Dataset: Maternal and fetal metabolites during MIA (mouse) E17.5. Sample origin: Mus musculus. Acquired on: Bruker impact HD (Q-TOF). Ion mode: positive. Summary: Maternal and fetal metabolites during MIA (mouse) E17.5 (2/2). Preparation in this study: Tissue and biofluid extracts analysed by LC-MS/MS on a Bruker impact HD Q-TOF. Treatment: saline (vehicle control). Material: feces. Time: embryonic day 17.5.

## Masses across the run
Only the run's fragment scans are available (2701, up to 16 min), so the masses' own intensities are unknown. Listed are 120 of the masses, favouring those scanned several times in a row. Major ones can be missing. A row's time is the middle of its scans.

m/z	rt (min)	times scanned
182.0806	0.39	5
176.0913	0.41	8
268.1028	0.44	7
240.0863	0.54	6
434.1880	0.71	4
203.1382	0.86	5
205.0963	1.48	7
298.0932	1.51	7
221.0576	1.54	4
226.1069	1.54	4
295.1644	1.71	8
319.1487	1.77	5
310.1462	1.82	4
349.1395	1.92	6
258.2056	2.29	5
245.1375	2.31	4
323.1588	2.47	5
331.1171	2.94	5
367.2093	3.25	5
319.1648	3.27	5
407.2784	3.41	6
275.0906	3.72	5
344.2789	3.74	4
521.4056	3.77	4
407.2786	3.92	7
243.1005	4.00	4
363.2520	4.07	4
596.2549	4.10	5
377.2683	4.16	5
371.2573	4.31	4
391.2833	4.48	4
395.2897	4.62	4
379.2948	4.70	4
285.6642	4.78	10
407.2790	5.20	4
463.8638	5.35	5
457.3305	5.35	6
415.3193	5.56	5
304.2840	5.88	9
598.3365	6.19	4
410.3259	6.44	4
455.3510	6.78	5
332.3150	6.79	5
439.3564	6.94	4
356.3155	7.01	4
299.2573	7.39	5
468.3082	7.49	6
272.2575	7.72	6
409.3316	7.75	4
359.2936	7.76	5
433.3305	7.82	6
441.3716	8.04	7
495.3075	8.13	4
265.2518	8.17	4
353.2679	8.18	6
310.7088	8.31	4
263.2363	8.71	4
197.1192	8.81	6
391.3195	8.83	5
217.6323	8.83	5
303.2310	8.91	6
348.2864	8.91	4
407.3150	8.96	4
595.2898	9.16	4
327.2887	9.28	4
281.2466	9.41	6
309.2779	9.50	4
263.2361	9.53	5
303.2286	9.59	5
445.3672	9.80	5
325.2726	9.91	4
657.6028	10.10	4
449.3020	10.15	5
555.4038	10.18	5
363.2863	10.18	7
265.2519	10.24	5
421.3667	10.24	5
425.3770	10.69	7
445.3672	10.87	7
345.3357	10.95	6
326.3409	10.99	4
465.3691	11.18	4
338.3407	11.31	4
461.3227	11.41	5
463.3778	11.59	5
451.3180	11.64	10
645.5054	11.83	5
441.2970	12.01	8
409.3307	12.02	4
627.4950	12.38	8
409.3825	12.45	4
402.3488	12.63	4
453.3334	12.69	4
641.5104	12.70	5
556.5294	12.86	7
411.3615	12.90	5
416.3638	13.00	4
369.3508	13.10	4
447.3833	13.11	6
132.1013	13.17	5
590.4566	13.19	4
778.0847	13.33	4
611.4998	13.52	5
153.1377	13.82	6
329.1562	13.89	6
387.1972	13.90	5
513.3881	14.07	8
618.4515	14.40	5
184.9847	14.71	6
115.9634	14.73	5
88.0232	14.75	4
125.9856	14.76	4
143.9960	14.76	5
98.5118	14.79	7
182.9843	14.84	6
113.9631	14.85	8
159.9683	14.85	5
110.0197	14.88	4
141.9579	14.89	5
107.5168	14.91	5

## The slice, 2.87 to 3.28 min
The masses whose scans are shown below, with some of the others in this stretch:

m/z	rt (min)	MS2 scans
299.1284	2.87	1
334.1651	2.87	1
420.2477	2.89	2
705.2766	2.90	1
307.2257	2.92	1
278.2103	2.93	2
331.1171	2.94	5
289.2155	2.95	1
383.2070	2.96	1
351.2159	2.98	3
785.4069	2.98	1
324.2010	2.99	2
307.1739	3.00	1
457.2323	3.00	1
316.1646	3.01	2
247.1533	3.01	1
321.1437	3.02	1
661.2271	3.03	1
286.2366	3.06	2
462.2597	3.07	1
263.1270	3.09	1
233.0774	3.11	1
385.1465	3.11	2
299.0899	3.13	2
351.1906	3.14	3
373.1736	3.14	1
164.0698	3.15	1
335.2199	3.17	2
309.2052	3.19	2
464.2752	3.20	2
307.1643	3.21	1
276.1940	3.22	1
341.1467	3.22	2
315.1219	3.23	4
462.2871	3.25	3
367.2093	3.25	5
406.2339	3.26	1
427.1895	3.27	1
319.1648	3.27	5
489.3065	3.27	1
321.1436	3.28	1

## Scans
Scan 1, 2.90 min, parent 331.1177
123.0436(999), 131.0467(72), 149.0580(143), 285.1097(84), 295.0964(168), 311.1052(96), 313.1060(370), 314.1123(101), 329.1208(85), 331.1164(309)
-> Likely formula C18H18O6 ([M+H]+, ion C18H19O6+). Class: Furanoid lignans.
Annotated peaks:
- 331.1164 = C18H19O6+ (precursor)
- 313.1060 = C18H17O5+ (H2O lost)
- 295.0964 = C18H15O4+ (2 H2O lost)
- 285.1097 = C17H17O4+ (CH2O2 lost)
- 149.0580 = C9H9O2+ (C9H10O4 lost)
- 123.0436 = C7H7O2+
Possible structures for C18H18O6 [M+H]+ (probability):
- 3,4-bis[(3,4-dihydroxyphenyl)methyl]oxolan-2-one, O=C1OCC(Cc2ccc(O)c(O)c2)C1Cc1ccc(O)c(O)c1: 0.53
- 4,4-bis[(3,4-dihydroxyphenyl)methyl]oxolan-2-one, O=C1CC(Cc2ccc(O)c(O)c2)(Cc2ccc(O)c(O)c2)CO1: 0.06
- none of these: 0.41

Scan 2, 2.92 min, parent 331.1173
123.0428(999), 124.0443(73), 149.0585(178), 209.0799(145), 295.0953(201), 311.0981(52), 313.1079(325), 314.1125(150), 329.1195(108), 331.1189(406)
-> Likely formula C18H18O6 ([M+H]+, ion C18H19O6+). Class: Furanoid lignans.
Annotated peaks:
- 331.1189 = C18H19O6+ (precursor)
- 295.0953 = C18H15O4+ (2 H2O lost)
- 209.0799 = C11H13O4+ (C7H6O2 lost)
- 149.0585 = C9H9O2+ (C9H10O4 lost)
- 123.0428 = C7H7O2+
Possible structures for C18H18O6 [M+H]+ (probability):
- 3,4-bis[(3,4-dihydroxyphenyl)methyl]oxolan-2-one, O=C1OCC(Cc2ccc(O)c(O)c2)C1Cc1ccc(O)c(O)c1: 0.53
- 4,4-bis[(3,4-dihydroxyphenyl)methyl]oxolan-2-one, O=C1CC(Cc2ccc(O)c(O)c2)(Cc2ccc(O)c(O)c2)CO1: 0.06
- none of these: 0.41

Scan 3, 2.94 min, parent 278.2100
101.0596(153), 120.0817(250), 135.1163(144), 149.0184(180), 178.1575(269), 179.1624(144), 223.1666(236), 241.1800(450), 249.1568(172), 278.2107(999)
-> Tentative composition C17H28NO2+.

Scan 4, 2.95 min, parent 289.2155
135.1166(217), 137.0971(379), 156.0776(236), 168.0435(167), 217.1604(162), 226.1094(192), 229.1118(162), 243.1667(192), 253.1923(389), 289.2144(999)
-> Composition C19H29O2+; not identified further. Some main peaks are unassigned, so the spectrum may be mixed.

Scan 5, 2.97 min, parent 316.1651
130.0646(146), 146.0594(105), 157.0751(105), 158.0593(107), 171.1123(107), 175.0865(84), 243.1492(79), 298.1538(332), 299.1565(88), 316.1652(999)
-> Level 3: C17H21N3O3 | [M+H]+ | CC(C)CC1NC(=O)C2CC3(O)c4ccccc4NC3N2C1=O or isomer. Class: Organoheterocyclic compounds > Indoles and derivatives.
Annotated peaks:
- 316.1652 = C17H22N3O3+ (precursor)
- 298.1538 = C17H20N3O2+ (H2O lost)
- 243.1492 = C15H19N2O+ (C2H3NO2 lost)
- 175.0865 = C10H11N2O+ (C7H11NO2 lost)
- 171.1123 = C8H15N2O2+ (C9H7NO lost)
- 158.0593 = C10H8NO+ (C7H14N2O2 lost)
- 157.0751 = C10H9N2+ (C7H13NO3 lost)
- 146.0594 = C9H8NO+ (C8H14N2O2 lost)
- 130.0646 = C9H8N+ (C8H14N2O3 lost)

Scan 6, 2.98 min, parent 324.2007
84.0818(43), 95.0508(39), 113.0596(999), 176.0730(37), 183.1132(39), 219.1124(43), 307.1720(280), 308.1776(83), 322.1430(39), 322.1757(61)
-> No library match. Tentative formulas, best first: C18H30NO2S+ 0.35; C14H30NO7+ 0.24. Neutral losses: NH3 to 307.1720.

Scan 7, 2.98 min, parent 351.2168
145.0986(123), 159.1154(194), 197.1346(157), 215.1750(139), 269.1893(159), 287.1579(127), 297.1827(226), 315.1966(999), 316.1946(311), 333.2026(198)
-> Likely formula C20H30O5 ([M+H]+, ion C20H31O5+).

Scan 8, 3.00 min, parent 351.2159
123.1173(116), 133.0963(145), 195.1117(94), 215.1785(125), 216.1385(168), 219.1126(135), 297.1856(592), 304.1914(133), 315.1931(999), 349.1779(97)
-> Likely formula C20H30O5 ([M+H]+, ion C20H31O5+).
Annotated peaks:
- 315.1931 = C20H27O3+ (2 H2O lost)
- 297.1856 = C20H25O2+ (3 H2O lost)
- 215.1785 = C16H23+ (C4H8O5 lost)
- 123.1173 = C9H15+

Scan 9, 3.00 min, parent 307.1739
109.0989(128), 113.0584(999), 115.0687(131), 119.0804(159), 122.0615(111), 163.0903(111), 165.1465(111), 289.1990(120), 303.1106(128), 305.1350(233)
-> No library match. No confident formula. By mass alone: 119.0804 C4H11N2O2+.

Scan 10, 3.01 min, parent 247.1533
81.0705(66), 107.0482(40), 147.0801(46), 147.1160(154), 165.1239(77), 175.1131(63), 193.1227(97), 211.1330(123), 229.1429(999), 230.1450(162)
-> Likely formula C12H22O5 ([M+H]+, ion C12H23O5+).
Annotated peaks:
- 229.1429 = C12H21O4+ (H2O lost)
- 211.1330 = C12H19O3+ (2 H2O lost)
- 193.1227 = C12H17O2+ (3 H2O lost)
- 147.1160 = C11H15+
- 147.0801 = C10H11O+
- 81.0705 = C6H9+ (C6H14O5 lost)

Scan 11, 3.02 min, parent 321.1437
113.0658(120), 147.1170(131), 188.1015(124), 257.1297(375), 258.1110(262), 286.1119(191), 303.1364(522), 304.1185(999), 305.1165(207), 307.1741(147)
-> Tentative composition C16H21N2O5+.

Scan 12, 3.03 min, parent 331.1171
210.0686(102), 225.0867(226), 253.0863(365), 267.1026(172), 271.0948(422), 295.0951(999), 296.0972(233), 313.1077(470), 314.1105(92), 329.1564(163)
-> Likely formula C18H18O6 ([M+H]+, ion C18H19O6+). A better scan would help confirm this.
Annotated peaks:
- 313.1077 = C18H17O5+ (H2O lost)
- 295.0951 = C18H15O4+ (2 H2O lost)
- 271.0948 = C16H15O4+ (C2H4O2 lost)
- 253.0863 = C16H13O3+ (C2H6O3 lost)
Possible structures for C18H18O6 [M+H]+ (probability):
- Deoxyfrenolicin, CCCC1OC(CC(=O)O)CC2=C1C(=O)c1c(O)cccc1C2=O: 0.16
- none of these: 0.84

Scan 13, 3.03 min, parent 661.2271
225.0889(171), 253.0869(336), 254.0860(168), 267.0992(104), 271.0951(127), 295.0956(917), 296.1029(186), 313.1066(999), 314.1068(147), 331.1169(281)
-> Tentative composition C36H37O12+. This ion alone may not settle the call.
Annotated peaks:
- 331.1169 = C18H19O6+
- 314.1068 = C25H14+•
- 313.1066 = C18H17O5+
- 296.1029 = C18H16O4+•
- 295.0956 = C18H15O4+
- 271.0951 = C16H15O4+
- 267.0992 = C17H15O3+
- 225.0889 = C15H13O2+

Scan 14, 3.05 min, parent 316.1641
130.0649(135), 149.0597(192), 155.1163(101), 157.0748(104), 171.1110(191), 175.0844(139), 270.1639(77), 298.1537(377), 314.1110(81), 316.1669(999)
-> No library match. Tentative formulas, best first: C17H22N3O3+ 0.75. If right, neutral C17H21N3O3, [M+H]+. Under C17H22N3O3+: peaks explained: 298.1537 C17H20N3O2+, 171.1110 C8H15N2O2+, 157.0748 C10H9N2+, 155.1163 C8H15N2O+, 149.0597 C9H9O2+, 130.0649 C9H8N+. Neutral losses: H2O to 298.1537.

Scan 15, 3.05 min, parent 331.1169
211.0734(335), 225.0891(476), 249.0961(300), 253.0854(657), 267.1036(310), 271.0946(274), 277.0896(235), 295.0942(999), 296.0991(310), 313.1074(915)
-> Likely formula C18H18O6 ([M+H]+, ion C18H19O6+).
Annotated peaks:
- 313.1074 = C18H17O5+ (H2O lost)
- 295.0942 = C18H15O4+ (2 H2O lost)
- 271.0946 = C16H15O4+ (C2H4O2 lost)
- 253.0854 = C16H13O3+ (C2H6O3 lost)
- 225.0891 = C15H13O2+ (C3H6O4 lost)
- 211.0734 = C14H11O2+ (C4H8O4 lost)
Possible structures for C18H18O6 [M+H]+ (probability):
- Deoxyfrenolicin, CCCC1OC(CC(=O)O)CC2=C1C(=O)c1c(O)cccc1C2=O: 0.19
- none of these: 0.81

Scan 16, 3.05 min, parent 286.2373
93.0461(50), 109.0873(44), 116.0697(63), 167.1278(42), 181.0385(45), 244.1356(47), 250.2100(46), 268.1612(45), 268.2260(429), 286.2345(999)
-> Likely formula C16H31NO3 ([M+H]+, ion C16H32NO3+).
Annotated peaks:
- 286.2345 = C16H32NO3+ (precursor)
- 268.2260 = C16H30NO2+ (H2O lost)
- 116.0697 = C5H10NO2+ (C11H22O lost)

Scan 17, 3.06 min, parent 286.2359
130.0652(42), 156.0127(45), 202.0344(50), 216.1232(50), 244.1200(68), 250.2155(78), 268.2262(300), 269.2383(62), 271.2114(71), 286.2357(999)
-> Tentative composition C16H32NO3+.

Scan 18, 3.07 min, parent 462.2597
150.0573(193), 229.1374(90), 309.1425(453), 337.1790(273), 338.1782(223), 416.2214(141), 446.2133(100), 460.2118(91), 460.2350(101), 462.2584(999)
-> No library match. No confident formula.

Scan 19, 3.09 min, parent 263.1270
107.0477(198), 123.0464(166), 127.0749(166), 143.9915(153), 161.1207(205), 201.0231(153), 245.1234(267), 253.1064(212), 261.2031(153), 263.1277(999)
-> Tentative composition C15H19O4+. Some main peaks are unassigned, so the spectrum may be mixed.

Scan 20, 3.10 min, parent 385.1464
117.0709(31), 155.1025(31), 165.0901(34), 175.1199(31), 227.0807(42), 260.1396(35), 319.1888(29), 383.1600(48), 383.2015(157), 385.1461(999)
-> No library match. No confident formula.

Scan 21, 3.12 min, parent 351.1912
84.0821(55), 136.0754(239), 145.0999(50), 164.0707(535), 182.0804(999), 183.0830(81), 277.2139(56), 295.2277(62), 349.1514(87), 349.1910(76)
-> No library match. Tentative formulas, best first: C18H27N2O5+ 0.27.

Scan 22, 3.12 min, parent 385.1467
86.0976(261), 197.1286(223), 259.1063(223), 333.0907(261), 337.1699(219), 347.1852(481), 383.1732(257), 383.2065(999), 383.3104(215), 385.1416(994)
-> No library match. No confident formula.

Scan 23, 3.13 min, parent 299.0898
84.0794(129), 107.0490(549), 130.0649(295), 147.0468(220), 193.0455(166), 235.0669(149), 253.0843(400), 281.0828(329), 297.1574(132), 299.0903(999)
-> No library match. No confident formula. Neutral losses: CH2O2 to 253.0843. By mass alone: 130.0649 C9H8N+, 84.0794 C5H10N+. Possible markers: 130.0649 (indole methylene), 84.0794 (lysine or pipecolate immonium).

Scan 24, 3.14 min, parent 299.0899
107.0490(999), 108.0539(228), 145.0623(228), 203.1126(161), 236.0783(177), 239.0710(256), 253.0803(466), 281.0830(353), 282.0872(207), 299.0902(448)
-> Composition C17H15O5+; not identified further.

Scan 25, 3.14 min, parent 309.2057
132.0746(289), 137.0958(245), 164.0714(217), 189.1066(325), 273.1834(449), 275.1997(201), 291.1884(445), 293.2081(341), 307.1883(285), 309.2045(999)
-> Composition C18H29O4+; not identified further. Some main peaks are unassigned, so the spectrum may be mixed.

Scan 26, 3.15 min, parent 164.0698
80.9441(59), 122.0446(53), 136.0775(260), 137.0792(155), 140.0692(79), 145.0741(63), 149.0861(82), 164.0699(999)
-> Tentative composition C9H10NO2+. This ion alone may not settle the call.

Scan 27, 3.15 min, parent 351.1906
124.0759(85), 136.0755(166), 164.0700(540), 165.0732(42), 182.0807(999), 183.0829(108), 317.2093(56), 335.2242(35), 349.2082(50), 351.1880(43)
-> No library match. No confident formula. By mass alone: 136.0755 C8H10NO+, 124.0759 C7H10NO+. Possible markers: 136.0755 (tyrosine immonium).

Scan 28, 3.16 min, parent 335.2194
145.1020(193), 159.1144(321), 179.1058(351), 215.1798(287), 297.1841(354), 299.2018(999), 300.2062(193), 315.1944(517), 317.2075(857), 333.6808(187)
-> Likely formula C20H30O4 ([M+H]+, ion C20H31O4+).

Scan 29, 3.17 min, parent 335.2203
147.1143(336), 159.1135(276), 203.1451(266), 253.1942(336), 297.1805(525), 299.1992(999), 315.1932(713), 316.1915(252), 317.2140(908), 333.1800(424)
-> Likely formula C20H30O4 ([M+H]+, ion C20H31O4+).

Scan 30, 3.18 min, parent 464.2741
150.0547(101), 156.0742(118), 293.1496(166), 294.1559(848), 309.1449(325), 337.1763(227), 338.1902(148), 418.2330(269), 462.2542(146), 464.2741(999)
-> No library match. No confident formula. Neutral losses: C2H6O to 418.2330.

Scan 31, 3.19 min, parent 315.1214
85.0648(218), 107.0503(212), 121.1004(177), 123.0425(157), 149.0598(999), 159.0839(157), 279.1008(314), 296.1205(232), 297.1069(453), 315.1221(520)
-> Likely formula C18H18O5 ([M+H]+, ion C18H19O5+).

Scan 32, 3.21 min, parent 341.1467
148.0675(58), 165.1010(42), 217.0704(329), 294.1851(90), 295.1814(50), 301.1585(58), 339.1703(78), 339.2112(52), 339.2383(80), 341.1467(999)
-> Likely formula C17H22N2O4 ([M+Na]+, ion C17H22N2NaO4+). This ion alone may not settle the call.
Annotated peaks:
- 341.1467 = C17H22N2NaO4+ (precursor)
- 217.0704 = C10H12NNaO3+•
- 165.1010 = C9H13N2O+ (C8H9NaO3 lost)

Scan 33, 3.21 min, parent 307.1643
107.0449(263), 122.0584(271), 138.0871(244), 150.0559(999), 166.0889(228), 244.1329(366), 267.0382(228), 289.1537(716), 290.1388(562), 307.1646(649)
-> Likely formula C16H22N2O4 ([M+H]+, ion C16H23N2O4+).

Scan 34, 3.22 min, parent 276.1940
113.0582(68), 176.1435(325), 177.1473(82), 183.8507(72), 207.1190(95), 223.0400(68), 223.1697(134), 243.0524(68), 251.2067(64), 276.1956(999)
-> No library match. Tentative formulas, best first: C17H26NO2+ 0.12.

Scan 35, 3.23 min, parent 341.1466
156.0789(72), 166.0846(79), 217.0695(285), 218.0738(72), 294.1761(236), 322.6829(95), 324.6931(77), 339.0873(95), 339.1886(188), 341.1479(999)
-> Tentative composition C17H22N2NaO4+. This ion alone may not settle the call.

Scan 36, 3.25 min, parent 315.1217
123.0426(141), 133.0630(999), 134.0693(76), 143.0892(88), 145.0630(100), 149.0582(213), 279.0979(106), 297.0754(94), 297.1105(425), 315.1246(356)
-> Likely formula C18H18O5 ([M+H]+, ion C18H19O5+).
Annotated peaks:
- 315.1246 = C18H19O5+ (precursor)
- 297.1105 = C18H17O4+ (H2O lost)
- 149.0582 = C9H9O2+ (C9H10O3 lost)
- 145.0630 = C10H9O+ (C8H10O4 lost)
- 133.0630 = C9H9O+ (C9H10O4 lost)
- 123.0426 = C7H7O2+ (C11H12O3 lost)
Possible structures for C18H18O5 [M+H]+ (probability):
- 6-Hydroxyenterolactone, O=C1OCC(Cc2cccc(O)c2)C1Cc1cc(O)ccc1O: 0.14
- 5-Hydroxyenterolactone, O=C1OCC(Cc2cccc(O)c2)C1Cc1cc(O)cc(O)c1: 0.12
- 4-Hydroxyenterolactone, O=C1OCC(Cc2cccc(O)c2)C1Cc1ccc(O)c(O)c1: 0.10
- 2'-Hydroxyenterolactone, O=C1OCC(Cc2cccc(O)c2O)C1Cc1cccc(O)c1: 0.08
- 2-Hydroxyenterolactone, O=C1OCC(Cc2cccc(O)c2)C1Cc1cccc(O)c1O: 0.05
- none of these: 0.51

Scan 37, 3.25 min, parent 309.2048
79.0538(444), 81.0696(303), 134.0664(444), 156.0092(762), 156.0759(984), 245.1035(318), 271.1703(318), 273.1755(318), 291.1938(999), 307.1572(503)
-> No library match. No confident formula. Neutral losses: H2O to 291.1938. By mass alone: 81.0696 C6H9+, 79.0538 C6H7+.

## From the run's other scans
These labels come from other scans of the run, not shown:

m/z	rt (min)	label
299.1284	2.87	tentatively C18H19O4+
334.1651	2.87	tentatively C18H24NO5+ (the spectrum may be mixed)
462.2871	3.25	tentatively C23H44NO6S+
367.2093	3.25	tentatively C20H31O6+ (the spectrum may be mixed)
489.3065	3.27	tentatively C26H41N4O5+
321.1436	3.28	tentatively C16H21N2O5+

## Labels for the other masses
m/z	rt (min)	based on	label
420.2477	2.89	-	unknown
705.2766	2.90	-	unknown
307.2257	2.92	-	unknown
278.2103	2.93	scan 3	tentatively C17H28NO2+
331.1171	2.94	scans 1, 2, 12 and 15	probably C18H18O6 [M+H]+
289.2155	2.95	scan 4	probably C19H29O2+ (the spectrum may be mixed)
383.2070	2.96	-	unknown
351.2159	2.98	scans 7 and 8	probably C20H30O5 [M+H]+
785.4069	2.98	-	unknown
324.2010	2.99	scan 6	unknown
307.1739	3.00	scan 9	unknown
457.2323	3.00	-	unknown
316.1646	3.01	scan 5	tentatively CC(C)CC1NC(=O)C2CC3(O)c4ccccc4NC3N2C1=O or an isomer, C17H21N3O3 [M+H]+
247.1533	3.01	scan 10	probably C12H22O5 [M+H]+
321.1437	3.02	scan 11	tentatively C16H21N2O5+
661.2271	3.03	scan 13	tentatively C36H37O12+
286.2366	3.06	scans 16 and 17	probably C16H31NO3 [M+H]+
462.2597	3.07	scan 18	unknown
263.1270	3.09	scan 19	tentatively C15H19O4+ (the spectrum may be mixed)
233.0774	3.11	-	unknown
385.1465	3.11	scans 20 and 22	unknown
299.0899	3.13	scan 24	probably C17H15O5+
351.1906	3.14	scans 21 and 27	unknown
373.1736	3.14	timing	probably [M+K]+ of the molecule that gives 335.2199 (C20H30O4)
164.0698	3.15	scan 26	tentatively C9H10NO2+
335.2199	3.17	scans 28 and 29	probably C20H30O4 [M+H]+
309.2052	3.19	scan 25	probably C18H29O4+ (the spectrum may be mixed)
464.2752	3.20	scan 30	unknown
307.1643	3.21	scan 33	probably C16H22N2O4 [M+H]+
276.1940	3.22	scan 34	unknown
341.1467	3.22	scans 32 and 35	probably C17H22N2O4 [M+Na]+
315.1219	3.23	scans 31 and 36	probably C18H18O5 [M+H]+
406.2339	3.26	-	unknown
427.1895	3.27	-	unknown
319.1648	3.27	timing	probably [M+H]+ of the molecule that gives 341.1467 (C17H22N2O4)

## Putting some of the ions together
- At 3.17 min, 2 masses probably come from one molecule, C20H30O4: 335.2199 [M+H]+ and 373.1736 [M+K]+.
- At 3.22 min, 2 masses probably come from one molecule, C17H22N2O4: 341.1467 [M+Na]+ and 319.1648 [M+H]+.